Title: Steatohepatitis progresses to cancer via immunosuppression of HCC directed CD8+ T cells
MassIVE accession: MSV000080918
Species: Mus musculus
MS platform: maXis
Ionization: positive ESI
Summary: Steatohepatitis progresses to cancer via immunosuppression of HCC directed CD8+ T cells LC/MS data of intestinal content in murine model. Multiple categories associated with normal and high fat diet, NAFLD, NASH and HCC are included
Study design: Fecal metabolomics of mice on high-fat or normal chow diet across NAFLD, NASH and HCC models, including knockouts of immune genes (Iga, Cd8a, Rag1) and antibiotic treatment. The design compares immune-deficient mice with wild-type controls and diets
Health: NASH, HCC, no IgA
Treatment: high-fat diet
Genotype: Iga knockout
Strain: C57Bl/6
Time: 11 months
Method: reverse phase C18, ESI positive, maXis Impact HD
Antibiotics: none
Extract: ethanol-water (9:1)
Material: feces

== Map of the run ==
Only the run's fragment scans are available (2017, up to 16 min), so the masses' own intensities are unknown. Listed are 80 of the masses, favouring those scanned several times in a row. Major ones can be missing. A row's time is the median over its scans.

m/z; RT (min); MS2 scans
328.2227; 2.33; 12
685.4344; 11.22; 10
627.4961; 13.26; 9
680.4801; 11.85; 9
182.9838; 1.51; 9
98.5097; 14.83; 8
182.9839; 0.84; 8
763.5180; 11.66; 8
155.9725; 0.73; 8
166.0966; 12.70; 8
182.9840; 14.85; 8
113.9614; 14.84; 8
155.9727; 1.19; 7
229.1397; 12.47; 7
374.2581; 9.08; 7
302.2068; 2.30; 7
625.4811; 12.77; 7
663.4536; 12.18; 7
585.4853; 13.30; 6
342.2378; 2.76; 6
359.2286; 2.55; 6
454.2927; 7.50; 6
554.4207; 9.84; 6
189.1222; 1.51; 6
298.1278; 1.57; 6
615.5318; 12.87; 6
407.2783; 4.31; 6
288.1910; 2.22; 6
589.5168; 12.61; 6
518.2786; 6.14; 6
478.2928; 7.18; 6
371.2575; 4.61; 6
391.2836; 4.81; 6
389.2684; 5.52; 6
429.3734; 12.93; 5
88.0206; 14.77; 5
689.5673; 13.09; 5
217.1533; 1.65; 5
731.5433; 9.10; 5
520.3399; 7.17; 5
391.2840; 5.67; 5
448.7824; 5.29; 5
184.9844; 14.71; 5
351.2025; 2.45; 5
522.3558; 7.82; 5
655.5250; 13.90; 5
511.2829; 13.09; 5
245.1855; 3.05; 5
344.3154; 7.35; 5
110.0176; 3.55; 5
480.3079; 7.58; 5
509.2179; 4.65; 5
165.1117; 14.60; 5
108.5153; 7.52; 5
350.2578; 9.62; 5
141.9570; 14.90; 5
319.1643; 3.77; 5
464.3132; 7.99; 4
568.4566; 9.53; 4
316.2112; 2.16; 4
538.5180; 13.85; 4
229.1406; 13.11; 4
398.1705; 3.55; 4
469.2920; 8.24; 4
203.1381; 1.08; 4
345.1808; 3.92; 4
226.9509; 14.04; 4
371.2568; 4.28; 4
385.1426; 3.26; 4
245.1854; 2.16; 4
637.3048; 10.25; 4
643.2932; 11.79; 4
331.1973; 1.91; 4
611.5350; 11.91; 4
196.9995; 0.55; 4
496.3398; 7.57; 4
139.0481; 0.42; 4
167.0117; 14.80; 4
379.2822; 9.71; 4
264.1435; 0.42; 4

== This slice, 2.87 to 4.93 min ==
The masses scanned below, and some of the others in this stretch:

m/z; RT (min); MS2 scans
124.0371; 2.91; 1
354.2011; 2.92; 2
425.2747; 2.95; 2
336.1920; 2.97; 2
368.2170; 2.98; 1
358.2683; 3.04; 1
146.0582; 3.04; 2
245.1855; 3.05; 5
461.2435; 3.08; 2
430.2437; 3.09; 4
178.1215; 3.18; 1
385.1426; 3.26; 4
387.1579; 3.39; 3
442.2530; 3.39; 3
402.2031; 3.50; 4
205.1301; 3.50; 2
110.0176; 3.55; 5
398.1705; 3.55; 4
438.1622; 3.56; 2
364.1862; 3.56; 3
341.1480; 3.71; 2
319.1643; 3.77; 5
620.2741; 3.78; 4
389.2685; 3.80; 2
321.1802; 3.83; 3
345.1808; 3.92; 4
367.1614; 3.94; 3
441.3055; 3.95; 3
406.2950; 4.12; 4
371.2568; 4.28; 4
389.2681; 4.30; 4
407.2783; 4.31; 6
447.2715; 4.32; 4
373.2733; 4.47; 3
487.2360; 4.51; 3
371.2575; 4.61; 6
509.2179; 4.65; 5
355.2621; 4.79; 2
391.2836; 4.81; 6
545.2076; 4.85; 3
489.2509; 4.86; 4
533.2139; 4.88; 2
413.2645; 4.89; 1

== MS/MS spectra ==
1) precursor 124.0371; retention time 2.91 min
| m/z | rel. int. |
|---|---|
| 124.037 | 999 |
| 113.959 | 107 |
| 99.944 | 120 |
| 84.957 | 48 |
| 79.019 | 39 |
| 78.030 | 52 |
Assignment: Likely inorganic or metal-containing ion. A better scan would help confirm this. Estimated probability 0.62.

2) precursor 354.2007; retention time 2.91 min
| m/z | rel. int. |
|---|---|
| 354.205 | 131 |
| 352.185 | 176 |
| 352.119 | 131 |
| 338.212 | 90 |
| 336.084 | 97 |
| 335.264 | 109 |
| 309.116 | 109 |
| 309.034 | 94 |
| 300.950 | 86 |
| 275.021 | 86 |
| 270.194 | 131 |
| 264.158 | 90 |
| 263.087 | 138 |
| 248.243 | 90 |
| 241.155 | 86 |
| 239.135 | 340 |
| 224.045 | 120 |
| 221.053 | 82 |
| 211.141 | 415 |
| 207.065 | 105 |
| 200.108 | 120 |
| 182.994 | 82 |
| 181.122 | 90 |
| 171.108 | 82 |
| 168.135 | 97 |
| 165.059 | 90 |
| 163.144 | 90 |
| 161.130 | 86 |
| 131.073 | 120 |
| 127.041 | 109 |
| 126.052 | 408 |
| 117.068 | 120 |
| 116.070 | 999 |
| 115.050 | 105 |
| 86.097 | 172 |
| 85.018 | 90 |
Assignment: Best ion formula, uncertain: C17H28N3O5+. A better scan would help confirm this. Estimated probability 0.73.
Peak assignments: m/z 354.205 C17H28N3O5+ precursor; m/z 264.158 C15H22NO3+ (C2H6N2O2 lost); m/z 241.155 C12H21N2O3+; m/z 207.065 C11H11O4+; m/z 181.122 C11H17O2+; m/z 163.144 C7H19N2O2+; m/z 131.073 C9H9N+•; m/z 127.041 C9H5N+•; m/z 116.070 C5H10NO2+; m/z 115.050 C4H7N2O2+; m/z 86.097 C5H12N+

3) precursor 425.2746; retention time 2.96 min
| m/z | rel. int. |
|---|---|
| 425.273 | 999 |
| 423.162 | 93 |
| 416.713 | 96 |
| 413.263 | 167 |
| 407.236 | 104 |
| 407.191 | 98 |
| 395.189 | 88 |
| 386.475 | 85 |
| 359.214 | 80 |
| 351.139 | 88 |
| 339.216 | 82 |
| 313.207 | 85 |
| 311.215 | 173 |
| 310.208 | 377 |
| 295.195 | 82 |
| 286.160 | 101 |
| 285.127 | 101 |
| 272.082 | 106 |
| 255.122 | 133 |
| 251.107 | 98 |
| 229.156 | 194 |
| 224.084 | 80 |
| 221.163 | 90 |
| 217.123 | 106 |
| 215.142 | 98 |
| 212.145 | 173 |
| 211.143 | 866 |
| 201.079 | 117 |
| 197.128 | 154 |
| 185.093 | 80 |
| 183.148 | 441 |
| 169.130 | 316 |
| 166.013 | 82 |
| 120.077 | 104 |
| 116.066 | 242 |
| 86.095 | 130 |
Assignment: Best ion formula, uncertain: C21H37N4O5+. A better scan would help confirm this.

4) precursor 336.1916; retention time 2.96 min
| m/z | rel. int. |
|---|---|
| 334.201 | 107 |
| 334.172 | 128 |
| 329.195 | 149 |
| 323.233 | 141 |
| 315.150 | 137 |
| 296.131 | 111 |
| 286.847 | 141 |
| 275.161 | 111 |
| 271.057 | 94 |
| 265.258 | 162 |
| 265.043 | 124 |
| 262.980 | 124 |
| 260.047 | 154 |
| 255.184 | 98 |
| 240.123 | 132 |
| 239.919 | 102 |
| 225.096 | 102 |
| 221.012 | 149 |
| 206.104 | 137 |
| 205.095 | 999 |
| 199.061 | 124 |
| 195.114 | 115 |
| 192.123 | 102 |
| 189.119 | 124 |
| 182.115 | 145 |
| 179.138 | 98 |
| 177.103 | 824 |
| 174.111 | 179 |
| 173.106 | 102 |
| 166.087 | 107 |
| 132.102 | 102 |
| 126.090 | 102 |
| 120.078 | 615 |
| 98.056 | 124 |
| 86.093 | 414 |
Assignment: Likely formula C17H25N3O4 ([M+H]+, ion C17H26N3O4+). Much of the strong signal is not assigned to this ion.

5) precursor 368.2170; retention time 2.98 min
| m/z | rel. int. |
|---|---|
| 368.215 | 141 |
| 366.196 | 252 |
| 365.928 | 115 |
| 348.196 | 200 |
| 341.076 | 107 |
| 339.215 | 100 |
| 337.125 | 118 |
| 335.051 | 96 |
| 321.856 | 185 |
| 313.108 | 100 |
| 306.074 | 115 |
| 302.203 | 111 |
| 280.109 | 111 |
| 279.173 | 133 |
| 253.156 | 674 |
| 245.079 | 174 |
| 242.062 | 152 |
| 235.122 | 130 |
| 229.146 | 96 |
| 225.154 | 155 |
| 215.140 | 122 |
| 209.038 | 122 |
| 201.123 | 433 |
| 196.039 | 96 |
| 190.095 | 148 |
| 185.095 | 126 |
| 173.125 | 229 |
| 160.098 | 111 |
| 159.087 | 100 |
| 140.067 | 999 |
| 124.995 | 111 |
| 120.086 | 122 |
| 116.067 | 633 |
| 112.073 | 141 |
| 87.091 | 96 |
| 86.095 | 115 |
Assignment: Best ion formula, uncertain: C18H30N3O5+.

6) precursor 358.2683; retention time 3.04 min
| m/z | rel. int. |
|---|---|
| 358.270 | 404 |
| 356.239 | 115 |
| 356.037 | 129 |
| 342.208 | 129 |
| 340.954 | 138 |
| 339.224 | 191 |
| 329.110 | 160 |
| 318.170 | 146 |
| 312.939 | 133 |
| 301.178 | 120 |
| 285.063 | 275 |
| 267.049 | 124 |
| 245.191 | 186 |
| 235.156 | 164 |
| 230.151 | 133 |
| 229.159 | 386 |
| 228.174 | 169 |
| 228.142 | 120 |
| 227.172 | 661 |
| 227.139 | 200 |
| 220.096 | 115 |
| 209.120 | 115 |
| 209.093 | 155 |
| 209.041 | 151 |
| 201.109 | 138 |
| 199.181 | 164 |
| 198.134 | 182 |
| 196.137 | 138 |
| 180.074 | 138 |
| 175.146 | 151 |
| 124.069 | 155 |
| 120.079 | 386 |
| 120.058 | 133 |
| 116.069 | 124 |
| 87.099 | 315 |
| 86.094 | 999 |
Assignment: Ion formula C18H36N3O4+; adduct and structure open. A better scan would help confirm this. Much of the strong signal is not assigned to this ion.

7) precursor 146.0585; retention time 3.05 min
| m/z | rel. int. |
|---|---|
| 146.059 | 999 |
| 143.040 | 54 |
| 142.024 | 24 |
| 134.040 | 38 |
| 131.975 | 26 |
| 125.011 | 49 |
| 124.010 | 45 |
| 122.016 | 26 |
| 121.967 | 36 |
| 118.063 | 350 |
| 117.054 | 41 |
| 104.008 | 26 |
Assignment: Best ion formula, uncertain: C9H8NO+. A better scan would help confirm this.

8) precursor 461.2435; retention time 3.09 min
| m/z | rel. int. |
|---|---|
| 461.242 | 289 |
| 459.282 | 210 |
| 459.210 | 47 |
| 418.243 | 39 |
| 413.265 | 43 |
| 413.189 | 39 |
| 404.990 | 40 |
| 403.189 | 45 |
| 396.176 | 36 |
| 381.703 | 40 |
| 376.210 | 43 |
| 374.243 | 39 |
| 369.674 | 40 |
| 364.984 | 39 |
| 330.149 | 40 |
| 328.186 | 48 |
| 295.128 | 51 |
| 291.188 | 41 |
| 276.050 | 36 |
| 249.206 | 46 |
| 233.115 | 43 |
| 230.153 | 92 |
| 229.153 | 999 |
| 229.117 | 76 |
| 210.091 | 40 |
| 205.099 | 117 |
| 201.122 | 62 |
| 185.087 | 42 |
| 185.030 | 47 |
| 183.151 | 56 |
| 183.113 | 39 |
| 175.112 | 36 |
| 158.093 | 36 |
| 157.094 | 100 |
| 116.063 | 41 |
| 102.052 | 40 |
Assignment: Likely formula C20H36N4O6S ([M+H]+, ion C20H37N4O6S+). Estimated probability 0.87. Likely class: Carboxylic acids and derivatives. A better scan would help confirm this.
Peak assignments: m/z 461.242 C20H37N4O6S+ precursor; m/z 403.189 C18H31N2O6S+ (C2H6N2 lost); m/z 295.128 C14H19N2O5+; m/z 291.188 C17H27N2S+; m/z 230.153 C15H20NO+; m/z 229.153 C11H21N2O3+; m/z 229.117 C10H17N2O4+; m/z 201.122 C9H17N2O3+; m/z 185.030 C5H5N4O4+
Structure candidates for C20H36N4O6S [M+H]+, most likely first: CCC(C)C(NC(=O)C1CCCN1C(=O)C(CCSC)NC(=O)C(N)C(C)O)C(=O)O (in silico): 0.10; CSCCC(NC(=O)C(N)C(C)O)C(=O)N1CCCC1C(=O)NC(CC(C)C)C(=O)O (in silico): 0.05; other: 0.85

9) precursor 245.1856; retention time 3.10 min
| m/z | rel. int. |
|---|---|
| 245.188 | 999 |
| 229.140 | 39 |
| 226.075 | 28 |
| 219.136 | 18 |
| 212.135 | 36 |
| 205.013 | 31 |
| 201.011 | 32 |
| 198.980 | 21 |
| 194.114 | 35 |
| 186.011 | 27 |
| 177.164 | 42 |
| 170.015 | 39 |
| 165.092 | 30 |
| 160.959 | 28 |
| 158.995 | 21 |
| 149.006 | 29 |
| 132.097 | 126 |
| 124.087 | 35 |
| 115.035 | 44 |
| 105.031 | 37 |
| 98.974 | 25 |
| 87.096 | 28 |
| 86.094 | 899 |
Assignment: Ion formula C12H25N2O3+; adduct and structure open. A better scan would help confirm this. Much of the strong signal is not assigned to this ion.

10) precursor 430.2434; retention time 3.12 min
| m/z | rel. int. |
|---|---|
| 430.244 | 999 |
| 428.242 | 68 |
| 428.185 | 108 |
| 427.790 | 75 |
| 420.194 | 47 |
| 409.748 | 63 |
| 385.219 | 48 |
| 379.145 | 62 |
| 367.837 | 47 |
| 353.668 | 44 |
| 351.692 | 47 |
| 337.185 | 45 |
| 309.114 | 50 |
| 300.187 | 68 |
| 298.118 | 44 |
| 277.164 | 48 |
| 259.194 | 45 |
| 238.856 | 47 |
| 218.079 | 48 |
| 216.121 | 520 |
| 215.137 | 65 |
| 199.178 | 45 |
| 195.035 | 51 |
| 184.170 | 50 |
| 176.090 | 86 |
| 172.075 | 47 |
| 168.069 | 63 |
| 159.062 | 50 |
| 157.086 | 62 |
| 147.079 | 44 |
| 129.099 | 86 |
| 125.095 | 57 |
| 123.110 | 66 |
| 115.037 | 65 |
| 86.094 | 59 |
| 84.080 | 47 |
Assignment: Best ion formula, uncertain: C21H36NO8+. A better scan would help confirm this.

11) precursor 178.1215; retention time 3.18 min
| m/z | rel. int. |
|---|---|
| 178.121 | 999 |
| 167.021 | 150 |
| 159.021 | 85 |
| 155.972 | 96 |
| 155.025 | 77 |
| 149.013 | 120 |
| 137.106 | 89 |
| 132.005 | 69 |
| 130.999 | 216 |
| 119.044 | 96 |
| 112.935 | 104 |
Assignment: Best ion formula, uncertain: C11H16NO+. A better scan would help confirm this.

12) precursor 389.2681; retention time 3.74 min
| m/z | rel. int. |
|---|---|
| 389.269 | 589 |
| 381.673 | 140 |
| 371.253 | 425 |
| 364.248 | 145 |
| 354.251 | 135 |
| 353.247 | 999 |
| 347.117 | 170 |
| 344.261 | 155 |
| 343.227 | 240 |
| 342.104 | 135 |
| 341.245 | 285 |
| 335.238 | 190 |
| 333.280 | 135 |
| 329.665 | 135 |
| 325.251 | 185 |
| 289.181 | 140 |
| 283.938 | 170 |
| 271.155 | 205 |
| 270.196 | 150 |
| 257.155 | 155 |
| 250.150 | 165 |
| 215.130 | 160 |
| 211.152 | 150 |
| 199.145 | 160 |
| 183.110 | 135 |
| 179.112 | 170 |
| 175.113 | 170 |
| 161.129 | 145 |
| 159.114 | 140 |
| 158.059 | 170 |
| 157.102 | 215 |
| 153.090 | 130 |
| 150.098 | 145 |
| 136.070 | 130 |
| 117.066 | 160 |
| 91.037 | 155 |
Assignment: Likely formula C24H36O4 ([M+H]+, ion C24H37O4+). Much of the strong signal is not assigned to this ion.

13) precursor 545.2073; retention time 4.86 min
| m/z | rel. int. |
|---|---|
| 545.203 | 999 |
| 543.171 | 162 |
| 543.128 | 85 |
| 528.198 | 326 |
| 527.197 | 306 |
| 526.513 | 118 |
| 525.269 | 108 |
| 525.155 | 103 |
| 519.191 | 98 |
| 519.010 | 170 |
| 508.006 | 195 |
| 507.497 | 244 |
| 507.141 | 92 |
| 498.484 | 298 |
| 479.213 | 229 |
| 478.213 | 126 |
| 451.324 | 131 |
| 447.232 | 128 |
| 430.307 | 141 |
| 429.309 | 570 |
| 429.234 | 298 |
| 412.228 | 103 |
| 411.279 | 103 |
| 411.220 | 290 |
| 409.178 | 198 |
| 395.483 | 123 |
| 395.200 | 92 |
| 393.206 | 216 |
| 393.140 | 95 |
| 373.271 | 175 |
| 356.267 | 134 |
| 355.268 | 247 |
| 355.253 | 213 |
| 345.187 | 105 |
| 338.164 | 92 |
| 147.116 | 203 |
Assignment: Losses from the precursor: H2O to 527.197, H3PO4 to 447.232.

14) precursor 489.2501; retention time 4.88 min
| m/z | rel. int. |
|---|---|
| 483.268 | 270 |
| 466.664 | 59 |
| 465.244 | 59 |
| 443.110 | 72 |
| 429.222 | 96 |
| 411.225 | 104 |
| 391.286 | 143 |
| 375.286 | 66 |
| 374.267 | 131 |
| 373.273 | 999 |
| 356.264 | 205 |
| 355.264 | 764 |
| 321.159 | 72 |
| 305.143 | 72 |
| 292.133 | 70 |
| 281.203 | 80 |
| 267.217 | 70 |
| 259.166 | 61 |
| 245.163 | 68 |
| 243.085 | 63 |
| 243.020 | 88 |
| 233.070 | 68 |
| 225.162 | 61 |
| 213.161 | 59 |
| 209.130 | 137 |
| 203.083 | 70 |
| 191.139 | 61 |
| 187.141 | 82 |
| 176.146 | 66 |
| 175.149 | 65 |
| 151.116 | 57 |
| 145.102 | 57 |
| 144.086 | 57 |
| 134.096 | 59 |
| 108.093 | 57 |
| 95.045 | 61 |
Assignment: Best ion formula, uncertain: C24H41O8S+. Much of the strong signal is not assigned to this ion.

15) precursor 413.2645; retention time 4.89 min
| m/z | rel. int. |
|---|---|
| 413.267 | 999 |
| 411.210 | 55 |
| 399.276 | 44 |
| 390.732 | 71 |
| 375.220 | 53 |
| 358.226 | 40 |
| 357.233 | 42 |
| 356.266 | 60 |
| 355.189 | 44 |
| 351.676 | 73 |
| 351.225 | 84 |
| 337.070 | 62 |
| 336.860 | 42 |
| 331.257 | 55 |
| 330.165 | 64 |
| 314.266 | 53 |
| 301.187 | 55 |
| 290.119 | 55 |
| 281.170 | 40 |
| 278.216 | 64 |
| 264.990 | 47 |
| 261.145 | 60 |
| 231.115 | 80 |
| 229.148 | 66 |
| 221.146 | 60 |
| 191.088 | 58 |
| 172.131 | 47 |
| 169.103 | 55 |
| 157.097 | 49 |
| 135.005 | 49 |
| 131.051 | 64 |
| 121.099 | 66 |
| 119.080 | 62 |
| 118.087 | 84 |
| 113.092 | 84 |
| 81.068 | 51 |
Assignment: Best ion formula, uncertain: C24H38NaO4+. A better scan would help confirm this.

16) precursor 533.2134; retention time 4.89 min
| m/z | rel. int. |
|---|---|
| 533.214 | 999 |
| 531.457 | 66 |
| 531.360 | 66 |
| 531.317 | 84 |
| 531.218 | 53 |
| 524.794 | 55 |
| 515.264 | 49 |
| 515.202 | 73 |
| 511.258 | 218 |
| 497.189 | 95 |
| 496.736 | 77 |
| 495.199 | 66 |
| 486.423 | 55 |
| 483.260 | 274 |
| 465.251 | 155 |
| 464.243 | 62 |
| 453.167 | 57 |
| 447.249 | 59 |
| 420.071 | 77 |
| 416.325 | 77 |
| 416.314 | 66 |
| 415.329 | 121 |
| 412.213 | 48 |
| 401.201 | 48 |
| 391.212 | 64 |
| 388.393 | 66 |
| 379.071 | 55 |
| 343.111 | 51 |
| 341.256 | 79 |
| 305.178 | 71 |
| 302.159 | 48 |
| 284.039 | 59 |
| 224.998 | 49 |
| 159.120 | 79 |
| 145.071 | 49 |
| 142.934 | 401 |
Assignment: Best ion formula, uncertain: C29H34NaO8+. Much of the strong signal is not assigned to this ion.

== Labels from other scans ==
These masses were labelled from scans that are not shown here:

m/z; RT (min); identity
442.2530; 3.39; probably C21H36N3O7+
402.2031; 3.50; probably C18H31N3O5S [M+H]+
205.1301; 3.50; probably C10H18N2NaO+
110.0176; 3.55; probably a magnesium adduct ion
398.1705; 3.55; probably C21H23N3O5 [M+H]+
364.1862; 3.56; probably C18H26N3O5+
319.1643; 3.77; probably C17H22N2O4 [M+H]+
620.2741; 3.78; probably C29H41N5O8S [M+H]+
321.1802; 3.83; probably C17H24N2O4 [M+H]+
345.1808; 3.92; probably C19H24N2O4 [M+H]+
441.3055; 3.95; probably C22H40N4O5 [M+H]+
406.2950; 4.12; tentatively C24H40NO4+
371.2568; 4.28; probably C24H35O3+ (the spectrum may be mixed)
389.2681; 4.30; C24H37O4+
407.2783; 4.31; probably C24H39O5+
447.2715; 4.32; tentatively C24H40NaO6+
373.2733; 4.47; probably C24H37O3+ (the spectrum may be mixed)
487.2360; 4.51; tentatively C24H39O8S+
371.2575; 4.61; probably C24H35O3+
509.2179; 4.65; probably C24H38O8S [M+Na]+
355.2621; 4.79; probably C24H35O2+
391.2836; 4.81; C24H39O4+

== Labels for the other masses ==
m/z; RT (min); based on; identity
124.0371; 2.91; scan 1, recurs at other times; probably an inorganic or metal-containing ion (perhaps background, or a peak's tail)
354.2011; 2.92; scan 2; tentatively C17H28N3O5+
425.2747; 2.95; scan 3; tentatively C21H37N4O5+
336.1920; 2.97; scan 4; probably C17H25N3O4 [M+H]+ (the spectrum may be mixed)
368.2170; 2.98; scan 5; tentatively C18H30N3O5+
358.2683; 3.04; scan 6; probably C18H36N3O4+ (the spectrum may be mixed)
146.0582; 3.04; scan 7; tentatively C9H8NO+
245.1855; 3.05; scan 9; probably C12H25N2O3+ (the spectrum may be mixed)
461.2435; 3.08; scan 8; probably C20H36N4O6S [M+H]+
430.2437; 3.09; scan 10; tentatively C21H36NO8+
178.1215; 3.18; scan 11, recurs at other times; tentatively C11H16NO+ (perhaps background, or a peak's tail)
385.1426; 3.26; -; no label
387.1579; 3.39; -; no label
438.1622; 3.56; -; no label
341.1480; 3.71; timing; probably [M+Na]+ of the molecule that gives 319.1643 (C17H22N2O4)
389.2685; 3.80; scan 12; probably C24H36O4 [M+H]+ (the spectrum may be mixed)
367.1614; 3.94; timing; probably [M+Na]+ of the molecule that gives 345.1808 (C19H24N2O4)
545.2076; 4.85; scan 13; no label
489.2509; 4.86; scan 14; tentatively C24H41O8S+ (the spectrum may be mixed)
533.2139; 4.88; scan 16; tentatively C29H34NaO8+ (the spectrum may be mixed)
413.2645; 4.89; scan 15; tentatively C24H38NaO4+

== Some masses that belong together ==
- At 3.77 min, 2 masses probably come from one molecule, C17H22N2O4: 319.1643 [M+H]+ and 341.1480 [M+Na]+.
- At 3.92 min, 2 masses probably come from one molecule, C19H24N2O4: 345.1808 [M+H]+ and 367.1614 [M+Na]+.